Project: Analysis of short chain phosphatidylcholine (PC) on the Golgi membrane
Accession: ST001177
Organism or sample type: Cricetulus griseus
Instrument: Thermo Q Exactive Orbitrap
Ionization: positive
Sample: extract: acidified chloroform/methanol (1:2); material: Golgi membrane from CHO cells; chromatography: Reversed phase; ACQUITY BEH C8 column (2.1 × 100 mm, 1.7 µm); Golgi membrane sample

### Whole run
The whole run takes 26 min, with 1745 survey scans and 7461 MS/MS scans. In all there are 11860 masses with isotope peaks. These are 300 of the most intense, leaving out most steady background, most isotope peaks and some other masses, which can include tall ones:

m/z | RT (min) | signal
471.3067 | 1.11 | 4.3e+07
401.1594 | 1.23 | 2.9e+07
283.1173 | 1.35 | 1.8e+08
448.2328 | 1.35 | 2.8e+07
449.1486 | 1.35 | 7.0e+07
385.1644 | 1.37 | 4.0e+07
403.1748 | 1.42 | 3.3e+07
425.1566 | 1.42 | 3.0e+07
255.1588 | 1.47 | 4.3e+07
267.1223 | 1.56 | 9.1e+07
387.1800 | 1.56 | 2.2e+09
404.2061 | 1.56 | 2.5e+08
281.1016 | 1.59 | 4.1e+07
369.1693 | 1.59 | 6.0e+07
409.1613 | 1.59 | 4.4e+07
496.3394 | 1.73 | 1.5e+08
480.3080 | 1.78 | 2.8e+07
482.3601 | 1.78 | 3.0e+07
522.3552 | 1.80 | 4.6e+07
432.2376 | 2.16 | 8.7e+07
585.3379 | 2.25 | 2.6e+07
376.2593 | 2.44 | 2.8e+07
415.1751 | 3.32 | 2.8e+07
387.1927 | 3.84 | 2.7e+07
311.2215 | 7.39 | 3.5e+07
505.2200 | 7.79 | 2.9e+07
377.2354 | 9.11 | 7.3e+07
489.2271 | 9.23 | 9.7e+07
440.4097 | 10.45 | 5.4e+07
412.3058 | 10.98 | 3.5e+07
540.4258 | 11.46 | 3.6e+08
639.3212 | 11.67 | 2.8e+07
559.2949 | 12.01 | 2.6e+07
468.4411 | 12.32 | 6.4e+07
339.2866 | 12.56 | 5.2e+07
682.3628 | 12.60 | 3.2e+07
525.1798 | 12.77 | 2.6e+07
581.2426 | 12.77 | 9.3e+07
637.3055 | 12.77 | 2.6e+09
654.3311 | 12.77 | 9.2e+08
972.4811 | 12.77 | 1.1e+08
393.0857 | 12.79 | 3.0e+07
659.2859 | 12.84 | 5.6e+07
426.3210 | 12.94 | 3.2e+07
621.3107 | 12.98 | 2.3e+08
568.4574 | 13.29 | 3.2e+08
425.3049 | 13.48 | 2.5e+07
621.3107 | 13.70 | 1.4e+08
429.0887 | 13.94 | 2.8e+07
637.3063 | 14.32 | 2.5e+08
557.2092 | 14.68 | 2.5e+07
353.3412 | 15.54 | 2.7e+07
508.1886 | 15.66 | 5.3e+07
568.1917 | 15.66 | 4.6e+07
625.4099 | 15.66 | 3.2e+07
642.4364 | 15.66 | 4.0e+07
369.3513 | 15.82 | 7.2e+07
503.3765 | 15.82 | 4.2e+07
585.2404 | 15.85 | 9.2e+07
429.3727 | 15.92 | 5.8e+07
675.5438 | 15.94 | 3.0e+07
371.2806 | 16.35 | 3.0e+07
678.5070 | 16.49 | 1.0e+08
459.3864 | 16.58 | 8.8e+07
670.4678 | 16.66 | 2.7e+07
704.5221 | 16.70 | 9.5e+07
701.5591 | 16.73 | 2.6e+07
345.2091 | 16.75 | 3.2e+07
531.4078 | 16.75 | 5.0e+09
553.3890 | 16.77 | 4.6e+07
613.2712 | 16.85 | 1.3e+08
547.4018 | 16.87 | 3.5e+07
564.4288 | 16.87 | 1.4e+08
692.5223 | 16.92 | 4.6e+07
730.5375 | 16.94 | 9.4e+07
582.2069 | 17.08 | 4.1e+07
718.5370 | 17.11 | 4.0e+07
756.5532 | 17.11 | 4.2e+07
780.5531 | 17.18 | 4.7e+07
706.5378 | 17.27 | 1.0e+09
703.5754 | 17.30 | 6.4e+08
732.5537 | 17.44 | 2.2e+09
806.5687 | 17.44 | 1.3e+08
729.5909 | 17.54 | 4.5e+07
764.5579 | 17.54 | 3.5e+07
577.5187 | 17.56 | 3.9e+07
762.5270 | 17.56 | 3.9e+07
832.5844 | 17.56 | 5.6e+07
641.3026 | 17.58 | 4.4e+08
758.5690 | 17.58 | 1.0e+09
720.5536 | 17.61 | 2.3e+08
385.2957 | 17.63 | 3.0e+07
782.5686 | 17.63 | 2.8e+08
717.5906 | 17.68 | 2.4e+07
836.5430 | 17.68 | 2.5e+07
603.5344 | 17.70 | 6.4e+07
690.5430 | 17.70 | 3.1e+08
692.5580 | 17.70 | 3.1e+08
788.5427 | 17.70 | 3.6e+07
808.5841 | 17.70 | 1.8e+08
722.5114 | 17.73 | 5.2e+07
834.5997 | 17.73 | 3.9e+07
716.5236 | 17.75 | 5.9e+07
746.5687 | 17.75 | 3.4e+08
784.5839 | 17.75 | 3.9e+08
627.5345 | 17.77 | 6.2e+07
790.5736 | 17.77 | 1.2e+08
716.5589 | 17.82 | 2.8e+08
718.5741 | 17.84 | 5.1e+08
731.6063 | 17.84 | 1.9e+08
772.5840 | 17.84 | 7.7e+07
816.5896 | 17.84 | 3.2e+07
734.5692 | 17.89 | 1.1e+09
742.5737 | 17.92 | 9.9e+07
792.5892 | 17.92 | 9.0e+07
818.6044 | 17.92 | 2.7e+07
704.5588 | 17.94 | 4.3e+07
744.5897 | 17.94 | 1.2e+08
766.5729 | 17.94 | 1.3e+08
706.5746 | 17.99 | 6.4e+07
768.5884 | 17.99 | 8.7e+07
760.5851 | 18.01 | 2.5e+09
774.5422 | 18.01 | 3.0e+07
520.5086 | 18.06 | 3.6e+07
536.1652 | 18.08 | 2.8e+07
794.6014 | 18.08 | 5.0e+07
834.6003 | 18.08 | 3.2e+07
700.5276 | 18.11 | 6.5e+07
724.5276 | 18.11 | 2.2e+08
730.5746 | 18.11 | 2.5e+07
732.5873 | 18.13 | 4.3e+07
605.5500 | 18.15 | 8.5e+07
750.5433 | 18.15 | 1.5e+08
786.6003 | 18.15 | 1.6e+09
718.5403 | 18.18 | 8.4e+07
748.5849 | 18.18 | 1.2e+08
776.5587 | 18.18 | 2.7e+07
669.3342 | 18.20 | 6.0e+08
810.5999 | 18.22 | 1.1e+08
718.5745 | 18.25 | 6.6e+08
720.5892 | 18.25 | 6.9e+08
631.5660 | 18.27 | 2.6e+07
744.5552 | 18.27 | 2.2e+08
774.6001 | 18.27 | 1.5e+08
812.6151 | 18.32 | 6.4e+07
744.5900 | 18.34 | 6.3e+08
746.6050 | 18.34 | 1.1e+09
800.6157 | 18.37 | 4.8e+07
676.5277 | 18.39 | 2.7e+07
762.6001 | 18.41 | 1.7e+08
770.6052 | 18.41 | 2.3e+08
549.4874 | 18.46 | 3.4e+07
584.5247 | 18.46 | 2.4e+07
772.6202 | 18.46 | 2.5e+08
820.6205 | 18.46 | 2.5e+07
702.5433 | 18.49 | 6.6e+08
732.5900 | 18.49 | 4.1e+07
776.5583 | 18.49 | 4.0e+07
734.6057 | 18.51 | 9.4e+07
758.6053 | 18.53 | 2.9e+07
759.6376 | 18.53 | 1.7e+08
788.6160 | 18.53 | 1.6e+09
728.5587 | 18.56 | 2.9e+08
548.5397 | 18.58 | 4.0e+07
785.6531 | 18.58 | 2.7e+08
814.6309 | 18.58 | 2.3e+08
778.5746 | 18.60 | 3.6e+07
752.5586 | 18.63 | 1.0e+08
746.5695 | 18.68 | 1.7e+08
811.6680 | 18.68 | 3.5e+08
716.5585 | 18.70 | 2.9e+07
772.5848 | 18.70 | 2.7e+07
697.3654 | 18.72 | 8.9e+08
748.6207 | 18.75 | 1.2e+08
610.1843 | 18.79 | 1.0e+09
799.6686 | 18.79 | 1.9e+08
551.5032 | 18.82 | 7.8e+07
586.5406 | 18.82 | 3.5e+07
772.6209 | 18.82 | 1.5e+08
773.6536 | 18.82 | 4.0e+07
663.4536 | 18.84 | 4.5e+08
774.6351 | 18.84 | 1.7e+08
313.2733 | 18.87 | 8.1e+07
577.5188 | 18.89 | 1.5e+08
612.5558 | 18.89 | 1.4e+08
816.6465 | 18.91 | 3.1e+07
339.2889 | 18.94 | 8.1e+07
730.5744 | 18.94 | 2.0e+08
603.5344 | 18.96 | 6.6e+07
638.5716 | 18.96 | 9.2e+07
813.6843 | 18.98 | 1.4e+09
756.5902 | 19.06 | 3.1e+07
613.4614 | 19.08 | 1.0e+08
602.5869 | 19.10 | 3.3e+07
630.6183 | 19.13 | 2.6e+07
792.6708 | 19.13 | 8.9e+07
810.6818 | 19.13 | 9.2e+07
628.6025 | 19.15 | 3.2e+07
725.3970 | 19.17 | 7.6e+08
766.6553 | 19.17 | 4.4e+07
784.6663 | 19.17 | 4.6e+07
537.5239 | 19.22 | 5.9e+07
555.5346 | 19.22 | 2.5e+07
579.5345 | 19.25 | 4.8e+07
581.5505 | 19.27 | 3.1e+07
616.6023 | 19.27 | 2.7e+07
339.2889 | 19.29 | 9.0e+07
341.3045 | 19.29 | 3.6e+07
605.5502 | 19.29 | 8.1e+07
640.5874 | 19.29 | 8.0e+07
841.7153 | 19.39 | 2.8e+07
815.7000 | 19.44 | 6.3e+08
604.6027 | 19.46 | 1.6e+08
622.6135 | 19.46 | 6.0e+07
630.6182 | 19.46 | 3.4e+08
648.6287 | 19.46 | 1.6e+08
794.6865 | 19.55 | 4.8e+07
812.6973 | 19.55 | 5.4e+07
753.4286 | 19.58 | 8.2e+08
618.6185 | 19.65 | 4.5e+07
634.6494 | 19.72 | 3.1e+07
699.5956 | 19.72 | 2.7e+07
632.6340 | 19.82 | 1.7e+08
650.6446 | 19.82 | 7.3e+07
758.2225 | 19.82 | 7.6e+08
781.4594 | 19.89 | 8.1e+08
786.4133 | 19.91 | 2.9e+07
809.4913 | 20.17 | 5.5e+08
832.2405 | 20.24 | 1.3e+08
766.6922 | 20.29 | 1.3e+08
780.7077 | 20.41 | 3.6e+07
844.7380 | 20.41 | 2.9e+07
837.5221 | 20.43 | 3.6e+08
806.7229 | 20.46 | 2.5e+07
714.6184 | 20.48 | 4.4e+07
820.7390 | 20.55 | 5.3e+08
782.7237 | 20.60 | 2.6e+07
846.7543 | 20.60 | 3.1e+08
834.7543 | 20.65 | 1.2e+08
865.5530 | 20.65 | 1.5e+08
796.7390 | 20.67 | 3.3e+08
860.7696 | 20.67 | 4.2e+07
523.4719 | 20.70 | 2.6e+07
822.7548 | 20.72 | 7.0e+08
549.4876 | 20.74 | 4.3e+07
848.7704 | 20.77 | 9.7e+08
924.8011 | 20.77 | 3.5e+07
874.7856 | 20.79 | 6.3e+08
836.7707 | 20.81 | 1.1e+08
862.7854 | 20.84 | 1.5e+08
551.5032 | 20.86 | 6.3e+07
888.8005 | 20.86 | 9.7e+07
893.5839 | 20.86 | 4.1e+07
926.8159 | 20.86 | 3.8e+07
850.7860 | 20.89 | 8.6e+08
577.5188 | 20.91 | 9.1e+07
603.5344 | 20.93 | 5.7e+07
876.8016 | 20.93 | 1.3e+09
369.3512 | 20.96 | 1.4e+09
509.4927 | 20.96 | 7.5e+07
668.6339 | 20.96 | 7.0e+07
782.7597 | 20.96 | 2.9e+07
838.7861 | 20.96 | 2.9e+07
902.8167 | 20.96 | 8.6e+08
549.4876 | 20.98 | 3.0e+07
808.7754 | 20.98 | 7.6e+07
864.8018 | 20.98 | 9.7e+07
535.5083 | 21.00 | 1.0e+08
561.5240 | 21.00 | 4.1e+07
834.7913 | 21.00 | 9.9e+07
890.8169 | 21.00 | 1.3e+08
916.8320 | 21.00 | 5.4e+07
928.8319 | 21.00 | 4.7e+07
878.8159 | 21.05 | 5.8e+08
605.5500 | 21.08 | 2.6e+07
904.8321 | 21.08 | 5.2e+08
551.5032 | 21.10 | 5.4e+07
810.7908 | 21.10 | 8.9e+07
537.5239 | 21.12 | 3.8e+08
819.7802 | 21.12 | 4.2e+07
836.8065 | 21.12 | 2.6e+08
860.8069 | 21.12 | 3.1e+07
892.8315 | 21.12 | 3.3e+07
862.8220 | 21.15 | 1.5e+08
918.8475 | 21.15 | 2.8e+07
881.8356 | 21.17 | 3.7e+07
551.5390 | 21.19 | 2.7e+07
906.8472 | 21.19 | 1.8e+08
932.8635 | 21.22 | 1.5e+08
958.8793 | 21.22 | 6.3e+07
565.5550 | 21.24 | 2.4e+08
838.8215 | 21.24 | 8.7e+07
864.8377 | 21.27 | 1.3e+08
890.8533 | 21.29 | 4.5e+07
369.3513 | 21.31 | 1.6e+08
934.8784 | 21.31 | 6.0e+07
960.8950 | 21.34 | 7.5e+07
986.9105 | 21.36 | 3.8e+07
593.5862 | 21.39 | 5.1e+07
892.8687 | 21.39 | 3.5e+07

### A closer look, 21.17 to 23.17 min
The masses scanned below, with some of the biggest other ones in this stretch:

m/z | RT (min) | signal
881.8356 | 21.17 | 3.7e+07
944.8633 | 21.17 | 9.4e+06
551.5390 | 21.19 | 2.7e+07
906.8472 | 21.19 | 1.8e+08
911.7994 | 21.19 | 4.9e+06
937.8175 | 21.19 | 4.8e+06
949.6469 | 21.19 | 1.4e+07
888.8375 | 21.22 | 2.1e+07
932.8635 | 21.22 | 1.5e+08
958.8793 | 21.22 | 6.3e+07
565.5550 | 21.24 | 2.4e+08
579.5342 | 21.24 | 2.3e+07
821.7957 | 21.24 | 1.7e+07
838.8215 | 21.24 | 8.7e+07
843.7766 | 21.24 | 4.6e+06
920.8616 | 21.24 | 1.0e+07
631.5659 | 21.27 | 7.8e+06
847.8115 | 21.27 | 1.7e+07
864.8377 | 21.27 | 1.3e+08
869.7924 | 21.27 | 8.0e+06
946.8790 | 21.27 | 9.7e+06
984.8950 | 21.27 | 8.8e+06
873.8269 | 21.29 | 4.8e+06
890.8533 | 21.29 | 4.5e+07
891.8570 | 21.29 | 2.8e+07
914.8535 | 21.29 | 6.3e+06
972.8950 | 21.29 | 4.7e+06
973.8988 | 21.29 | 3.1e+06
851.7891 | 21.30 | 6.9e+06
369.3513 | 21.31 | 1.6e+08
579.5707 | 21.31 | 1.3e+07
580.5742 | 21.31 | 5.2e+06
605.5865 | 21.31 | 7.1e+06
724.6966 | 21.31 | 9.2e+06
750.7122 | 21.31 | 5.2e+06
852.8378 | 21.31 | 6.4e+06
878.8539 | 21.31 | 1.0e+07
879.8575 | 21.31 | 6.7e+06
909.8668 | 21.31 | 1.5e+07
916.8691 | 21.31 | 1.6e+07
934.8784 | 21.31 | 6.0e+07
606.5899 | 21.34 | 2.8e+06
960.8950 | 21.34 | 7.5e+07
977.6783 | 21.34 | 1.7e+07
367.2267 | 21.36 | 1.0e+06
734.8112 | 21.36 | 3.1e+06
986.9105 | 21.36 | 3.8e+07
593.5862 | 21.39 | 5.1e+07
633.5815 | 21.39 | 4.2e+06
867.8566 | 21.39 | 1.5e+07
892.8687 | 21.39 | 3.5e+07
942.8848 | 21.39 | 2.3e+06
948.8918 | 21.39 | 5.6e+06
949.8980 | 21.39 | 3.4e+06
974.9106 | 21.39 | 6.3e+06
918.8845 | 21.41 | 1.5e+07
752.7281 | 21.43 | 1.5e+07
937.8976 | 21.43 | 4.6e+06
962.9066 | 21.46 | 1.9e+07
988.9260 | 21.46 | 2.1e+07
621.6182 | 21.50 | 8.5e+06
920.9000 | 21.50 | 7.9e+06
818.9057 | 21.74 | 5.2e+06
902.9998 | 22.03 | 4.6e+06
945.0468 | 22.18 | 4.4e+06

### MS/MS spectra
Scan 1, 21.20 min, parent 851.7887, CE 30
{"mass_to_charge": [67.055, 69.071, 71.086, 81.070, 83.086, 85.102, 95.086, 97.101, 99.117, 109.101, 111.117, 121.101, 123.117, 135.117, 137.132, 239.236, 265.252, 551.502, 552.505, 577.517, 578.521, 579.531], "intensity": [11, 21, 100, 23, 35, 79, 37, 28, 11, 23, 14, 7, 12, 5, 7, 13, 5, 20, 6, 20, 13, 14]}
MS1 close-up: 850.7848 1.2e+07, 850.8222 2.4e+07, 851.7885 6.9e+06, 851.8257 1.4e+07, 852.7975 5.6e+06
Fragments with one fitting formula: 137.132 C10H17+, 121.101 C9H13+, 111.117 C8H15+, 109.101 C8H13+, 99.117 C7H15+, 97.101 C7H13+, 95.086 C7H11+, 85.102 C6H13+, 83.086 C6H11+, 81.070 C6H9+, 71.086 C5H11+, 69.071 C5H9+, 67.055 C5H7+. No confident formula. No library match. The spectrum may be mixed.

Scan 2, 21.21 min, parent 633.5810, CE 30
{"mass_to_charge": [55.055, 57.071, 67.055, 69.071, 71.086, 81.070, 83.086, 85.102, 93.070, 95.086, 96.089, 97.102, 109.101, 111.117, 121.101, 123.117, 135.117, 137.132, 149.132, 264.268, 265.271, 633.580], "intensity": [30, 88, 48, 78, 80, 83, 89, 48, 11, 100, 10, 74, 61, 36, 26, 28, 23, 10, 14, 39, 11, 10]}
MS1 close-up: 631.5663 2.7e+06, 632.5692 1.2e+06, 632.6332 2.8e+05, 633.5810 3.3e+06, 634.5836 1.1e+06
Composition C41H77O4+; not identified further.
Peak formulas, by exact mass:
- 633.580 = C41H77O4+ precursor
- 149.132 = C11H17+
- 137.132 = C10H17+
- 135.117 = C10H15+
- 121.101 = C9H13+
- 111.117 = C8H15+
- 109.101 = C8H13+
- 97.102 = C7H13+
- 95.086 = C7H11+
- 93.070 = C7H9+
- 85.102 = C6H13+
- 83.086 = C6H11+
- 81.070 = C6H9+
- 71.086 = C5H11+
- 69.071 = C5H9+
- 67.055 = C5H7+
- 57.071 = C4H9+
- 55.055 = C4H7+

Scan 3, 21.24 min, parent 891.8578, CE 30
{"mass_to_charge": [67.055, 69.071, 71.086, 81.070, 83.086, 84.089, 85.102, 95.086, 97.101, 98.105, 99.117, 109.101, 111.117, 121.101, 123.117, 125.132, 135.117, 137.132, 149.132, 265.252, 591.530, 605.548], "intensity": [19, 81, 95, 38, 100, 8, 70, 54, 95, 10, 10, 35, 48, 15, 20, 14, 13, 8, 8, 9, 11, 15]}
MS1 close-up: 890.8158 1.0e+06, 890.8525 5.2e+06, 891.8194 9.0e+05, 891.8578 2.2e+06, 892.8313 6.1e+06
Tentative composition C57H112NO5+.

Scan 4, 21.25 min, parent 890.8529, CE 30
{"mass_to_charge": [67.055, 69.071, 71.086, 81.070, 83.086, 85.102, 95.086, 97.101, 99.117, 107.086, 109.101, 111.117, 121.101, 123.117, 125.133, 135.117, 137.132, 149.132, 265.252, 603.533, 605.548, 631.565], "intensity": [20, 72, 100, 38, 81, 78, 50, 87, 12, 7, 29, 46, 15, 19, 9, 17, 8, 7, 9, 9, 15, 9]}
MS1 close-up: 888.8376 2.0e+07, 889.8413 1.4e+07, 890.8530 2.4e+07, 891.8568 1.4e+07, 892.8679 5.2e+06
Tentative composition C57H112NO5+.
Peak formulas, by exact mass:
- 149.132 = C11H17+
- 137.132 = C10H17+
- 135.117 = C10H15+
- 125.133 = C9H17+
- 121.101 = C9H13+
- 111.117 = C8H15+
- 109.101 = C8H13+
- 107.086 = C8H11+
- 99.117 = C7H15+
- 97.101 = C7H13+
- 95.086 = C7H11+
- 85.102 = C6H13+
- 83.086 = C6H11+
- 81.070 = C6H9+
- 71.086 = C5H11+
- 69.071 = C5H9+
- 67.055 = C5H7+

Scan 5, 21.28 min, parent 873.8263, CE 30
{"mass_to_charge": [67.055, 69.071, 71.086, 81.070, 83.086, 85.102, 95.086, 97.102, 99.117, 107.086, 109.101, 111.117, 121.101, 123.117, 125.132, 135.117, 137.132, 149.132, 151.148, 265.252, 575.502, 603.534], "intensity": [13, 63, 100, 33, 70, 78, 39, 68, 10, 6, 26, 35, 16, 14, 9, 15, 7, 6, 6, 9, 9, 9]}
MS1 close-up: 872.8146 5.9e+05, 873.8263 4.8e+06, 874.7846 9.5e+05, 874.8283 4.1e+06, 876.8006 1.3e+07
Tentative composition C57H109O5+.
Peak formulas, by exact mass:
- 603.534 = C39H71O4+
- 151.148 = C11H19+
- 149.132 = C11H17+
- 137.132 = C10H17+
- 135.117 = C10H15+
- 125.132 = C9H17+
- 121.101 = C9H13+
- 111.117 = C8H15+
- 109.101 = C8H13+
- 107.086 = C8H11+
- 99.117 = C7H15+
- 97.102 = C7H13+
- 95.086 = C7H11+
- 85.102 = C6H13+
- 83.086 = C6H11+
- 81.070 = C6H9+
- 71.086 = C5H11+
- 69.071 = C5H9+
- 67.055 = C5H7+

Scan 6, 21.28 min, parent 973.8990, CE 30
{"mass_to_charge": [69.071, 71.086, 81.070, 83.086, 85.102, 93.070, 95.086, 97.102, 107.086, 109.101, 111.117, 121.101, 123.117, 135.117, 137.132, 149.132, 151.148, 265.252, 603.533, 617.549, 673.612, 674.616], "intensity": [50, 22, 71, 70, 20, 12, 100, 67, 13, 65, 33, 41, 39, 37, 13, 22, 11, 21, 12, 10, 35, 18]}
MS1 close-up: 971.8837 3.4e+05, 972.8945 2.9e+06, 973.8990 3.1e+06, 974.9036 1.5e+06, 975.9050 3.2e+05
Fragments with one fitting formula: 151.148 C11H19+, 149.132 C11H17+, 137.132 C10H17+, 135.117 C10H15+, 121.101 C9H13+, 111.117 C8H15+, 109.101 C8H13+, 107.086 C8H11+, 97.102 C7H13+, 95.086 C7H11+, 93.070 C7H9+, 85.102 C6H13+, 83.086 C6H11+, 81.070 C6H9+, 71.086 C5H11+, 69.071 C5H9+. No confident formula. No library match.

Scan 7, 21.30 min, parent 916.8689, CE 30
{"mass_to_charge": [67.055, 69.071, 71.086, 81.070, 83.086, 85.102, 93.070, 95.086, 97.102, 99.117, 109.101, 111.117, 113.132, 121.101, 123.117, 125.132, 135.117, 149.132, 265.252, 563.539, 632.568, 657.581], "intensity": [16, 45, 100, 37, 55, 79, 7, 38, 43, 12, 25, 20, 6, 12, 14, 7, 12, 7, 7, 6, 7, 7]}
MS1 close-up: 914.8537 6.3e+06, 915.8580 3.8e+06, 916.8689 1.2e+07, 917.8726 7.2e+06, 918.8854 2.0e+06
Tentative composition C59H114NO5+.
Peak formulas, by exact mass:
- 149.132 = C11H17+
- 135.117 = C10H15+
- 125.132 = C9H17+
- 121.101 = C9H13+
- 113.132 = C8H17+
- 111.117 = C8H15+
- 109.101 = C8H13+
- 99.117 = C7H15+
- 97.102 = C7H13+
- 95.086 = C7H11+
- 93.070 = C7H9+
- 85.102 = C6H13+
- 83.086 = C6H11+
- 81.070 = C6H9+
- 71.086 = C5H11+
- 69.071 = C5H9+
- 67.055 = C5H7+

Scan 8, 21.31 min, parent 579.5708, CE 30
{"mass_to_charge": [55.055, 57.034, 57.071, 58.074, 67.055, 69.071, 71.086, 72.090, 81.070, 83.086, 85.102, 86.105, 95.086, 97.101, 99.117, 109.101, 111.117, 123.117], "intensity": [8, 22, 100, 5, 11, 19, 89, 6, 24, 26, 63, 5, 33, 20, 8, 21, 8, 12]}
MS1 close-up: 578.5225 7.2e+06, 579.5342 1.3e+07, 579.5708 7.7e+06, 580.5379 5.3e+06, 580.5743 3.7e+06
Fragments with one fitting formula: 111.117 C8H15+, 109.101 C8H13+, 99.117 C7H15+, 97.101 C7H13+, 95.086 C7H11+, 85.102 C6H13+, 83.086 C6H11+, 81.070 C6H9+, 71.086 C5H11+, 69.071 C5H9+, 67.055 C5H7+. No confident formula. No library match. The spectrum may be mixed.

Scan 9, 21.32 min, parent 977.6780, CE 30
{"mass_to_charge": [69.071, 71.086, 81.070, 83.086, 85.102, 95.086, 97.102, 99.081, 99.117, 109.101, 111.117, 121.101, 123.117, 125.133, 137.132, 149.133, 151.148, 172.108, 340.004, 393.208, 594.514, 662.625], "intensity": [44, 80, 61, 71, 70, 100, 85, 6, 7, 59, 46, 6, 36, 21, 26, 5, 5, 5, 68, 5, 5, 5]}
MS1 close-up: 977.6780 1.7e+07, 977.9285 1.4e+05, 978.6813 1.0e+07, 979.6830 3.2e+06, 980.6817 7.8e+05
Fragments with one fitting formula: 172.108 C7H14N3O2+, 151.148 C11H19+, 149.133 C11H17+, 137.132 C10H17+, 125.133 C9H17+, 121.101 C9H13+, 111.117 C8H15+, 109.101 C8H13+, 99.117 C7H15+, 99.081 C6H11O+, 97.102 C7H13+, 95.086 C7H11+, 85.102 C6H13+, 83.086 C6H11+, 81.070 C6H9+, 71.086 C5H11+, 69.071 C5H9+. No confident formula. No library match.

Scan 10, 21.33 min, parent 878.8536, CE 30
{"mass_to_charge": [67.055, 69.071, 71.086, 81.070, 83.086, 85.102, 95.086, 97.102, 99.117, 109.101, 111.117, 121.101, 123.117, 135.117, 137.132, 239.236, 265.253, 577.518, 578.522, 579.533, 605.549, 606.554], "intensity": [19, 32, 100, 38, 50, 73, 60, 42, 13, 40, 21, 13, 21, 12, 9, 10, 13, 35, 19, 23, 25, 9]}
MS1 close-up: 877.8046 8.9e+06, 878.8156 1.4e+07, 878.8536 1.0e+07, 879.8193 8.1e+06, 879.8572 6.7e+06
Fragments with one fitting formula: 137.132 C10H17+, 135.117 C10H15+, 121.101 C9H13+, 111.117 C8H15+, 109.101 C8H13+, 99.117 C7H15+, 97.102 C7H13+, 95.086 C7H11+, 85.102 C6H13+, 83.086 C6H11+, 81.070 C6H9+, 71.086 C5H11+, 69.071 C5H9+, 67.055 C5H7+. No confident formula. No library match. The spectrum may be mixed.

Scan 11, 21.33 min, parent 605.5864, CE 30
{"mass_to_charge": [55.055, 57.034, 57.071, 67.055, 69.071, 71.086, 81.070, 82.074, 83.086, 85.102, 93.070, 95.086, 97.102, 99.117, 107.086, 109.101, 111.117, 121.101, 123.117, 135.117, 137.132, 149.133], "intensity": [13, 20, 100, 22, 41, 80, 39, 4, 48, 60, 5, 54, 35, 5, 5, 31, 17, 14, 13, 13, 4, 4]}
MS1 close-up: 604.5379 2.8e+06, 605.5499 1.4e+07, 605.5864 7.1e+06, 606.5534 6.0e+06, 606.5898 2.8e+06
Fragments with one fitting formula: 135.117 C10H15+, 121.101 C9H13+, 111.117 C8H15+, 109.101 C8H13+, 97.102 C7H13+, 95.086 C7H11+, 85.102 C6H13+, 83.086 C6H11+, 81.070 C6H9+, 71.086 C5H11+, 69.071 C5H9+, 67.055 C5H7+. No confident formula. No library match. The spectrum may be mixed.

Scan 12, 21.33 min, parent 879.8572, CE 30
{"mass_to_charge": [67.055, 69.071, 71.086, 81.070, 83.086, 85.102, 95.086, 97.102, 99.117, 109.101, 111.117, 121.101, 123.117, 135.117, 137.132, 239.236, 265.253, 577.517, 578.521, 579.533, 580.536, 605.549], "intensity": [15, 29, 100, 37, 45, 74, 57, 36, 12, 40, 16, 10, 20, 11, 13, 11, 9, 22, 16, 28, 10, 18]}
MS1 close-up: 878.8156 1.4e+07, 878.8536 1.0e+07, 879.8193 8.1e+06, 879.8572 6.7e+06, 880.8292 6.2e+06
Fragments with one fitting formula: 137.132 C10H17+, 135.117 C10H15+, 121.101 C9H13+, 111.117 C8H15+, 109.101 C8H13+, 99.117 C7H15+, 97.102 C7H13+, 95.086 C7H11+, 85.102 C6H13+, 83.086 C6H11+, 81.070 C6H9+, 71.086 C5H11+, 69.071 C5H9+, 67.055 C5H7+. No confident formula. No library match. The spectrum may be mixed.

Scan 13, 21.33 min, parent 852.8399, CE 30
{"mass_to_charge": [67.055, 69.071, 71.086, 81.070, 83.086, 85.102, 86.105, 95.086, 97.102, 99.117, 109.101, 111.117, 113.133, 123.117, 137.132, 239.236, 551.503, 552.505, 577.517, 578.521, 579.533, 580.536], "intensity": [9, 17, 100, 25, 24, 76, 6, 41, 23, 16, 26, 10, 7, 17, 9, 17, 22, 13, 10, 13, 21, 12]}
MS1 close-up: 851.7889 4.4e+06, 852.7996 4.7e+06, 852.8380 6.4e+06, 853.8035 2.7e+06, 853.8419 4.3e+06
C54H110NO5+; most likely C54H106O5 as [M+NH4]+. No structure assigned.
Peak formulas, by exact mass:
- 239.236 = C16H31O+
- 137.132 = C10H17+
- 113.133 = C8H17+
- 111.117 = C8H15+
- 109.101 = C8H13+
- 99.117 = C7H15+
- 97.102 = C7H13+
- 95.086 = C7H11+
- 85.102 = C6H13+
- 83.086 = C6H11+
- 81.070 = C6H9+
- 71.086 = C5H11+
- 69.071 = C5H9+
- 67.055 = C5H7+

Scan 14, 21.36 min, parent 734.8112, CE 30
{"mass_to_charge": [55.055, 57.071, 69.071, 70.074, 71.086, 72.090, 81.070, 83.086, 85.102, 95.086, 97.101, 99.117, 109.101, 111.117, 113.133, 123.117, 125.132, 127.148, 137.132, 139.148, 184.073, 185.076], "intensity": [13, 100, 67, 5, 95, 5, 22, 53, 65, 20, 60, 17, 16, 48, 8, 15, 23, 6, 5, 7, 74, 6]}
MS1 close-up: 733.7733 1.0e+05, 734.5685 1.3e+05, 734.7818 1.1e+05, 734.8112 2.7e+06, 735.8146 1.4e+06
Fragments with one fitting formula: 139.148 C10H19+, 127.148 C9H19+, 125.132 C9H17+, 113.133 C8H17+, 111.117 C8H15+, 109.101 C8H13+, 99.117 C7H15+, 97.101 C7H13+, 95.086 C7H11+, 85.102 C6H13+, 83.086 C6H11+, 81.070 C6H9+, 71.086 C5H11+, 69.071 C5H9+. No confident formula. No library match.

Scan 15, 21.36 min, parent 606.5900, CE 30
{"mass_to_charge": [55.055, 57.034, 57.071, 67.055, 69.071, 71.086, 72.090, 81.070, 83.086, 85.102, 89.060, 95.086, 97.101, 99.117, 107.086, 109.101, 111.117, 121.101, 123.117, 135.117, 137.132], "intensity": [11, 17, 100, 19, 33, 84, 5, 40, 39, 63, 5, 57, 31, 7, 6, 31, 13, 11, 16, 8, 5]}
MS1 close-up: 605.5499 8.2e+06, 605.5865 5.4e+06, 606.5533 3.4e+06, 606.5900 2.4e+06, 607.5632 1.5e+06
Fragments with one fitting formula: 135.117 C10H15+, 121.101 C9H13+, 111.117 C8H15+, 109.101 C8H13+, 107.086 C8H11+, 99.117 C7H15+, 97.101 C7H13+, 95.086 C7H11+, 89.060 C4H9O2+, 85.102 C6H13+, 83.086 C6H11+, 81.070 C6H9+, 71.086 C5H11+, 69.071 C5H9+, 67.055 C5H7+. No confident formula. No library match. The spectrum may be mixed.

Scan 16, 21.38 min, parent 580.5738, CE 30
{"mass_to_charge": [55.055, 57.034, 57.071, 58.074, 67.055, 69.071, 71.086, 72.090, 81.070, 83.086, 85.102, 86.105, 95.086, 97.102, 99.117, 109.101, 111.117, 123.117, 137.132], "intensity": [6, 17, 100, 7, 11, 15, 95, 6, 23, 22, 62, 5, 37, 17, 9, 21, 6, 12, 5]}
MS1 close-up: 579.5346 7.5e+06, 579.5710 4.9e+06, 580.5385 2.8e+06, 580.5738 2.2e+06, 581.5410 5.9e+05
Fragments with one fitting formula: 111.117 C8H15+, 109.101 C8H13+, 99.117 C7H15+, 97.102 C7H13+, 95.086 C7H11+, 85.102 C6H13+, 83.086 C6H11+, 81.070 C6H9+, 71.086 C5H11+, 69.071 C5H9+, 67.055 C5H7+. No confident formula. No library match. The spectrum may be mixed.

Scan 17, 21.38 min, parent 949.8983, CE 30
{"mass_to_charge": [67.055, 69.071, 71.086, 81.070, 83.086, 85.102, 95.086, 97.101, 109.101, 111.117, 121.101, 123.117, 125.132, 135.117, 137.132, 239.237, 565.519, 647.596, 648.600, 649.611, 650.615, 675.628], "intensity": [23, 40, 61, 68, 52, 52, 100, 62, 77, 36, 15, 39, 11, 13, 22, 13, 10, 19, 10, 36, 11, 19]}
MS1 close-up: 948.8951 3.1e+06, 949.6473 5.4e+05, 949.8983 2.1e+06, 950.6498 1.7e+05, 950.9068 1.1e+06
Fragments with one fitting formula: 137.132 C10H17+, 135.117 C10H15+, 125.132 C9H17+, 121.101 C9H13+, 111.117 C8H15+, 109.101 C8H13+, 97.101 C7H13+, 95.086 C7H11+, 85.102 C6H13+, 83.086 C6H11+, 81.070 C6H9+, 71.086 C5H11+, 69.071 C5H9+, 67.055 C5H7+. No confident formula. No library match.

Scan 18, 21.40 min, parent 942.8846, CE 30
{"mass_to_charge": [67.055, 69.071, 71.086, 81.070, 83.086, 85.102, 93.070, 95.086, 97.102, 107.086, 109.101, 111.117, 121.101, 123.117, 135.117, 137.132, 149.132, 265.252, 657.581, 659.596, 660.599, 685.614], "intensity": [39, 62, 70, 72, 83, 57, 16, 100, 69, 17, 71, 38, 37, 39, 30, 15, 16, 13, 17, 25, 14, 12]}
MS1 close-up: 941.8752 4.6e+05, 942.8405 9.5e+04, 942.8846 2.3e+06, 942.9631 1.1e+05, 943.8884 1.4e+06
Tentative composition C61H116NO5+. This ion alone may not settle the call.
Peak formulas, by exact mass:
- 685.614 = C45H81O4+
- 659.596 = C43H79O4+
- 657.581 = C43H77O4+
- 149.132 = C11H17+
- 137.132 = C10H17+
- 135.117 = C10H15+
- 121.101 = C9H13+
- 111.117 = C8H15+
- 109.101 = C8H13+
- 107.086 = C8H11+
- 97.102 = C7H13+
- 95.086 = C7H11+
- 93.070 = C7H9+
- 85.102 = C6H13+
- 83.086 = C6H11+
- 81.070 = C6H9+
- 71.086 = C5H11+
- 69.071 = C5H9+
- 67.055 = C5H7+

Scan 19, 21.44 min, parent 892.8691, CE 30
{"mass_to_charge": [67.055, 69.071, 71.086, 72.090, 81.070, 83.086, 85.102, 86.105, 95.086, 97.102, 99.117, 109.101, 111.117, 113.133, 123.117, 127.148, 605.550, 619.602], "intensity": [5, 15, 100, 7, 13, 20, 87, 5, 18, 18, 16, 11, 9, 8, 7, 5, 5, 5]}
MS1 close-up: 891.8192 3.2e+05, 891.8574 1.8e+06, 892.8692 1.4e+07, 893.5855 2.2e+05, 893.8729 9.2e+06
Tentative composition C57H114NO5+.
Peak formulas, by exact mass:
- 619.602 = C41H79O3+
- 127.148 = C9H19+
- 113.133 = C8H17+
- 111.117 = C8H15+
- 109.101 = C8H13+
- 99.117 = C7H15+
- 97.102 = C7H13+
- 95.086 = C7H11+
- 85.102 = C6H13+
- 83.086 = C6H11+
- 81.070 = C6H9+
- 71.086 = C5H11+
- 69.071 = C5H9+
- 67.055 = C5H7+

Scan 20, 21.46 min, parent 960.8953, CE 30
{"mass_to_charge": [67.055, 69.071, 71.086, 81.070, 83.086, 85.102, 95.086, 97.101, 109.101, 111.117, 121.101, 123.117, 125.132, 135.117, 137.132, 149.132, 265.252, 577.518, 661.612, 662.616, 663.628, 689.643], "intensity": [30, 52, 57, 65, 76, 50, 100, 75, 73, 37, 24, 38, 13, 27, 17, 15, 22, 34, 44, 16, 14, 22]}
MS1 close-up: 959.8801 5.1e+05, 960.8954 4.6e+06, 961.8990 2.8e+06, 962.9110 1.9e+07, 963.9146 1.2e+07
Lipid: TG 58:2 (C61H114O6, [M+NH4]+).
Peak formulas, by exact mass:
- 689.643 = C45H85O4+
- 663.628 = C43H83O4+
- 577.518 = C37H69O4+
- 149.132 = C11H17+
- 137.132 = C10H17+
- 135.117 = C10H15+
- 125.132 = C9H17+
- 121.101 = C9H13+
- 111.117 = C8H15+
- 109.101 = C8H13+
- 97.101 = C7H13+
- 95.086 = C7H11+
- 85.102 = C6H13+
- 83.086 = C6H11+
- 81.070 = C6H9+
- 71.086 = C5H11+
- 69.071 = C5H9+
- 67.055 = C5H7+

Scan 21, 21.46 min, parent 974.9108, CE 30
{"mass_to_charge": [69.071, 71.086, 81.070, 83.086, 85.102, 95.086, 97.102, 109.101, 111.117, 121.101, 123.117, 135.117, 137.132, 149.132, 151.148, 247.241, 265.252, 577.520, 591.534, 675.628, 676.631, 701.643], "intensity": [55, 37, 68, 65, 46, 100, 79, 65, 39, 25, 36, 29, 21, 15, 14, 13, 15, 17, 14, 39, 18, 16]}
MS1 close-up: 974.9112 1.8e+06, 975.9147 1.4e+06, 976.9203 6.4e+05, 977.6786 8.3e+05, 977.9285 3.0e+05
Level 3: TG 59:2 | C62H116O6 | [M+NH4]+.
Peak formulas, by exact mass:
- 701.643 = C46H85O4+
- 675.628 = C44H83O4+
- 591.534 = C38H71O4+
- 577.520 = C37H69O4+
- 265.252 = C18H33O+
- 151.148 = C11H19+
- 149.132 = C11H17+
- 137.132 = C10H17+
- 135.117 = C10H15+
- 121.101 = C9H13+
- 111.117 = C8H15+
- 109.101 = C8H13+
- 97.102 = C7H13+
- 95.086 = C7H11+
- 85.102 = C6H13+
- 83.086 = C6H11+
- 81.070 = C6H9+
- 71.086 = C5H11+
- 69.071 = C5H9+

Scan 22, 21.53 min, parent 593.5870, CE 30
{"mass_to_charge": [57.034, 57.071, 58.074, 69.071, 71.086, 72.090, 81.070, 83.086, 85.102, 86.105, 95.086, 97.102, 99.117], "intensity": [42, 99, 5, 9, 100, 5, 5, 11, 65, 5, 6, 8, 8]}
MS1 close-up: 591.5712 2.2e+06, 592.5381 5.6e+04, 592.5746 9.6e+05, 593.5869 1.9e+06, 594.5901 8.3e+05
Fragments with one fitting formula: 99.117 C7H15+, 97.102 C7H13+, 95.086 C7H11+, 85.102 C6H13+, 83.086 C6H11+, 81.070 C6H9+, 71.086 C5H11+, 69.071 C5H9+. No confident formula. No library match.

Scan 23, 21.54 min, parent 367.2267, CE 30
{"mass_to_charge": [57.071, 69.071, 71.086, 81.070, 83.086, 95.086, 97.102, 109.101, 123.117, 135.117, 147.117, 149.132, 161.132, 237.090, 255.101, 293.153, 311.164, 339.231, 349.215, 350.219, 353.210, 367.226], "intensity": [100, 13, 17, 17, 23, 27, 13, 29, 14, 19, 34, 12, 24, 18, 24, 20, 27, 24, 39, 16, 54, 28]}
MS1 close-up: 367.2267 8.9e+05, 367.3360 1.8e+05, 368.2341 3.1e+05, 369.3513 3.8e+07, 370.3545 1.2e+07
C24H31O3+; most likely C24H30O3 as [M+H]+. No structure assigned.
Peak formulas, by exact mass:
- 367.226 = C24H31O3+ precursor
- 161.132 = C12H17+
- 149.132 = C11H17+
- 147.117 = C11H15+
- 135.117 = C10H15+
- 109.101 = C8H13+
- 97.102 = C7H13+
- 95.086 = C7H11+
- 83.086 = C6H11+
- 81.070 = C6H9+
- 71.086 = C5H11+
- 69.071 = C5H9+
- 57.071 = C4H9+

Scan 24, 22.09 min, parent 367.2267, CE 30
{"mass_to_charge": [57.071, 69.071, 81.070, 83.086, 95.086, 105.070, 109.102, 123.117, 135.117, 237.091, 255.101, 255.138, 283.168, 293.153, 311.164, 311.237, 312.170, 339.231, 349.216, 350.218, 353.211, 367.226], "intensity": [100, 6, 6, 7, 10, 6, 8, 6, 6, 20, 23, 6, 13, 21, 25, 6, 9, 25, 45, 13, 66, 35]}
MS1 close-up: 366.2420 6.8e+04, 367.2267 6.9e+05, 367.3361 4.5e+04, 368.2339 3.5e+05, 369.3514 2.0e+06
C24H31O3+; most likely C24H30O3 as [M+H]+. No structure assigned.
Peak formulas, by exact mass:
- 367.226 = C24H31O3+ precursor
- 353.211 = C23H29O3+ (loss of CH2)
- 349.216 = C24H29O2+ (loss of H2O)
- 339.231 = C23H31O2+ (loss of CO)
- 311.237 = C22H31O+ (loss of C2O2)
- 311.164 = C20H23O3+ (loss of C4H8)
- 293.153 = C20H21O2+ (loss of C4H10O)
- 255.138 = C17H19O2+
- 237.091 = C16H13O2+
- 135.117 = C10H15+
- 109.102 = C8H13+
- 105.070 = C8H9+
- 95.086 = C7H11+
- 83.086 = C6H11+
- 81.070 = C6H9+
- 69.071 = C5H9+
- 57.071 = C4H9+

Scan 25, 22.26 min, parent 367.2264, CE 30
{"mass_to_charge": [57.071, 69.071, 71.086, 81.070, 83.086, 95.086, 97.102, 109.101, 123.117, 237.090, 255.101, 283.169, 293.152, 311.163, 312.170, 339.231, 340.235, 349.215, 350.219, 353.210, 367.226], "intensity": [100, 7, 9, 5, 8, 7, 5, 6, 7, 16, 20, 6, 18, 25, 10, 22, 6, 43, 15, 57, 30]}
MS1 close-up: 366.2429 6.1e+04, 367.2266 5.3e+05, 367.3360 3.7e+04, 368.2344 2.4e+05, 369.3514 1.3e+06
C24H31O3+; most likely C24H30O3 as [M+H]+. No structure assigned.

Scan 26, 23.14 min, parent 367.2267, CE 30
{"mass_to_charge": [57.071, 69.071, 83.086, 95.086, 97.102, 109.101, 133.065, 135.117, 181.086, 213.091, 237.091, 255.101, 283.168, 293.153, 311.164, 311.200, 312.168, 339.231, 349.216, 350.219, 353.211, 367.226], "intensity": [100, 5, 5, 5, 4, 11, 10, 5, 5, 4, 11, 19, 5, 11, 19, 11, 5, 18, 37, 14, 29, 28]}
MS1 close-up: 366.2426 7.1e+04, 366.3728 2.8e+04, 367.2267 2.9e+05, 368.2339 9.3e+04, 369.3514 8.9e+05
C24H31O3+; most likely C24H30O3 as [M+H]+. No structure assigned.
Peak formulas, by exact mass:
- 367.226 = C24H31O3+ precursor
- 353.211 = C23H29O3+ (loss of CH2)
- 349.216 = C24H29O2+ (loss of H2O)
- 311.200 = C21H27O2+ (loss of C3H4O)
- 311.164 = C20H23O3+ (loss of C4H8)
- 237.091 = C16H13O2+
- 213.091 = C14H13O2+
- 181.086 = C10H13O3+
- 135.117 = C10H15+
- 133.065 = C9H9O+
- 109.101 = C8H13+
- 97.102 = C7H13+
- 95.086 = C7H11+
- 83.086 = C6H11+
- 69.071 = C5H9+
- 57.071 = C4H9+

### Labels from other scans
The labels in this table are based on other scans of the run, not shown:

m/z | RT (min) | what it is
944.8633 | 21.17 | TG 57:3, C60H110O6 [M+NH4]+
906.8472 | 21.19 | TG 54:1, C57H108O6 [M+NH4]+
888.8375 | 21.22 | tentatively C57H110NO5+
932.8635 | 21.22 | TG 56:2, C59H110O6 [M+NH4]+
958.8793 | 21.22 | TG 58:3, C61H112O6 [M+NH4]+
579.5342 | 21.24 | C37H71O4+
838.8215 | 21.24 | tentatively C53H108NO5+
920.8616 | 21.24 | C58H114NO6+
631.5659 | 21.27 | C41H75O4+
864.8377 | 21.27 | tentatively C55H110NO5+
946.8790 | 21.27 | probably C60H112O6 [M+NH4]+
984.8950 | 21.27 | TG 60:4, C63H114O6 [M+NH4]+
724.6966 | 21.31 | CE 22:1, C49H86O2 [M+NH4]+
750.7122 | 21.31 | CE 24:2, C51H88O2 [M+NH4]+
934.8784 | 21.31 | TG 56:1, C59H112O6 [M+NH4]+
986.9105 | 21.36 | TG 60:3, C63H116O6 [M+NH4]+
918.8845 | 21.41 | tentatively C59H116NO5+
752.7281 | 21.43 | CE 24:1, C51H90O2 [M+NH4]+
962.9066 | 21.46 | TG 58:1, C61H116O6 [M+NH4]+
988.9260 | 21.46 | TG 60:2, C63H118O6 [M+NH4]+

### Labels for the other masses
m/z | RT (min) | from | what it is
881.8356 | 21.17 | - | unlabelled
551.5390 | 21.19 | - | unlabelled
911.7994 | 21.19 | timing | probably [M+Na]+ of the molecule that gives 906.8472 (TG 54:1)
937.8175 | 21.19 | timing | probably [M+Na]+ of the molecule that gives 932.8635 (TG 56:2)
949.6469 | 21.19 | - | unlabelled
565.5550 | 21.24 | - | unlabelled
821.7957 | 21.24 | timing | probably [M+H]+ of the molecule that gives 838.8215 (tentatively C53H104O5)
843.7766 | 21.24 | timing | probably [M+Na]+ of the molecule that gives 838.8215 (tentatively C53H104O5)
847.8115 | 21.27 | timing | probably [M+H]+ of the molecule that gives 864.8377 (tentatively C55H106O5)
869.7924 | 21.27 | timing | probably [M+Na]+ of the molecule that gives 864.8377 (tentatively C55H106O5)
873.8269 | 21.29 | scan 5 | tentatively C57H109O5+
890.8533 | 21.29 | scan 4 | tentatively C57H112NO5+
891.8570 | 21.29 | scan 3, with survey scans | probably an isotope peak of 890.8533
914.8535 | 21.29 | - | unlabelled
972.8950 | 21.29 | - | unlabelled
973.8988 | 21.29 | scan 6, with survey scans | probably an isotope peak of 972.8950
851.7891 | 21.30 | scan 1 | unlabelled
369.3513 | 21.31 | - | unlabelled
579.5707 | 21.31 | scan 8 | unlabelled
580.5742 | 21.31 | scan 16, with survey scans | probably an isotope peak of 579.5707
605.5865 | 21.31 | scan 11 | unlabelled
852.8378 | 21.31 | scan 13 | probably C54H106O5 [M+NH4]+
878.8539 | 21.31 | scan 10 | unlabelled
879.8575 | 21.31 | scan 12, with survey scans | probably an isotope peak of 878.8539
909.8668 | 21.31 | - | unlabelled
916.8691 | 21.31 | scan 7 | tentatively C59H114NO5+
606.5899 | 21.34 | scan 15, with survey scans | probably an isotope peak of 605.5865
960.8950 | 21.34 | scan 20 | TG 58:2, C61H114O6 [M+NH4]+
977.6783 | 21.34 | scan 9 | unlabelled
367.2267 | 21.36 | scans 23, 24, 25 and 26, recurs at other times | probably C24H30O3 [M+H]+ (perhaps background, or a peak's tail)
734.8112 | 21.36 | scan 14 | unlabelled
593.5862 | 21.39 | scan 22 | unlabelled
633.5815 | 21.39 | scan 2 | C41H77O4+
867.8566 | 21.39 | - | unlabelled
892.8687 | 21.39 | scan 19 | tentatively C57H114NO5+
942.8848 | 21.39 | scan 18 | tentatively C61H116NO5+
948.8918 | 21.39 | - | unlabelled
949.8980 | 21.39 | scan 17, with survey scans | probably an isotope peak of 948.8918
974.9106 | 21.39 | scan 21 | TG 59:2, C62H116O6 [M+NH4]+
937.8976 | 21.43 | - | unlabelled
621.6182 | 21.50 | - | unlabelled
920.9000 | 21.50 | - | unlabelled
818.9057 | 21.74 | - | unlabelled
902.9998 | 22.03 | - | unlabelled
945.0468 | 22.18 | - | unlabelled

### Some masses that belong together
- At 21.19 min, 2 masses probably come from one molecule, TG 54:1 (C57H108O6): 906.8472 [M+NH4]+ and 911.7994 [M+Na]+.
- At 21.22 min, 2 masses probably come from one molecule, TG 56:2 (C59H110O6): 932.8635 [M+NH4]+ and 937.8175 [M+Na]+.
- At 21.24 min, 3 masses probably come from one molecule, C53H104O5: 838.8215 [M+NH4]+, 821.7957 [M+H]+ and 843.7766 [M+Na]+.
- At 21.27 min, 3 masses probably come from one molecule, C55H106O5: 864.8377 [M+NH4]+, 847.8115 [M+H]+ and 869.7924 [M+Na]+.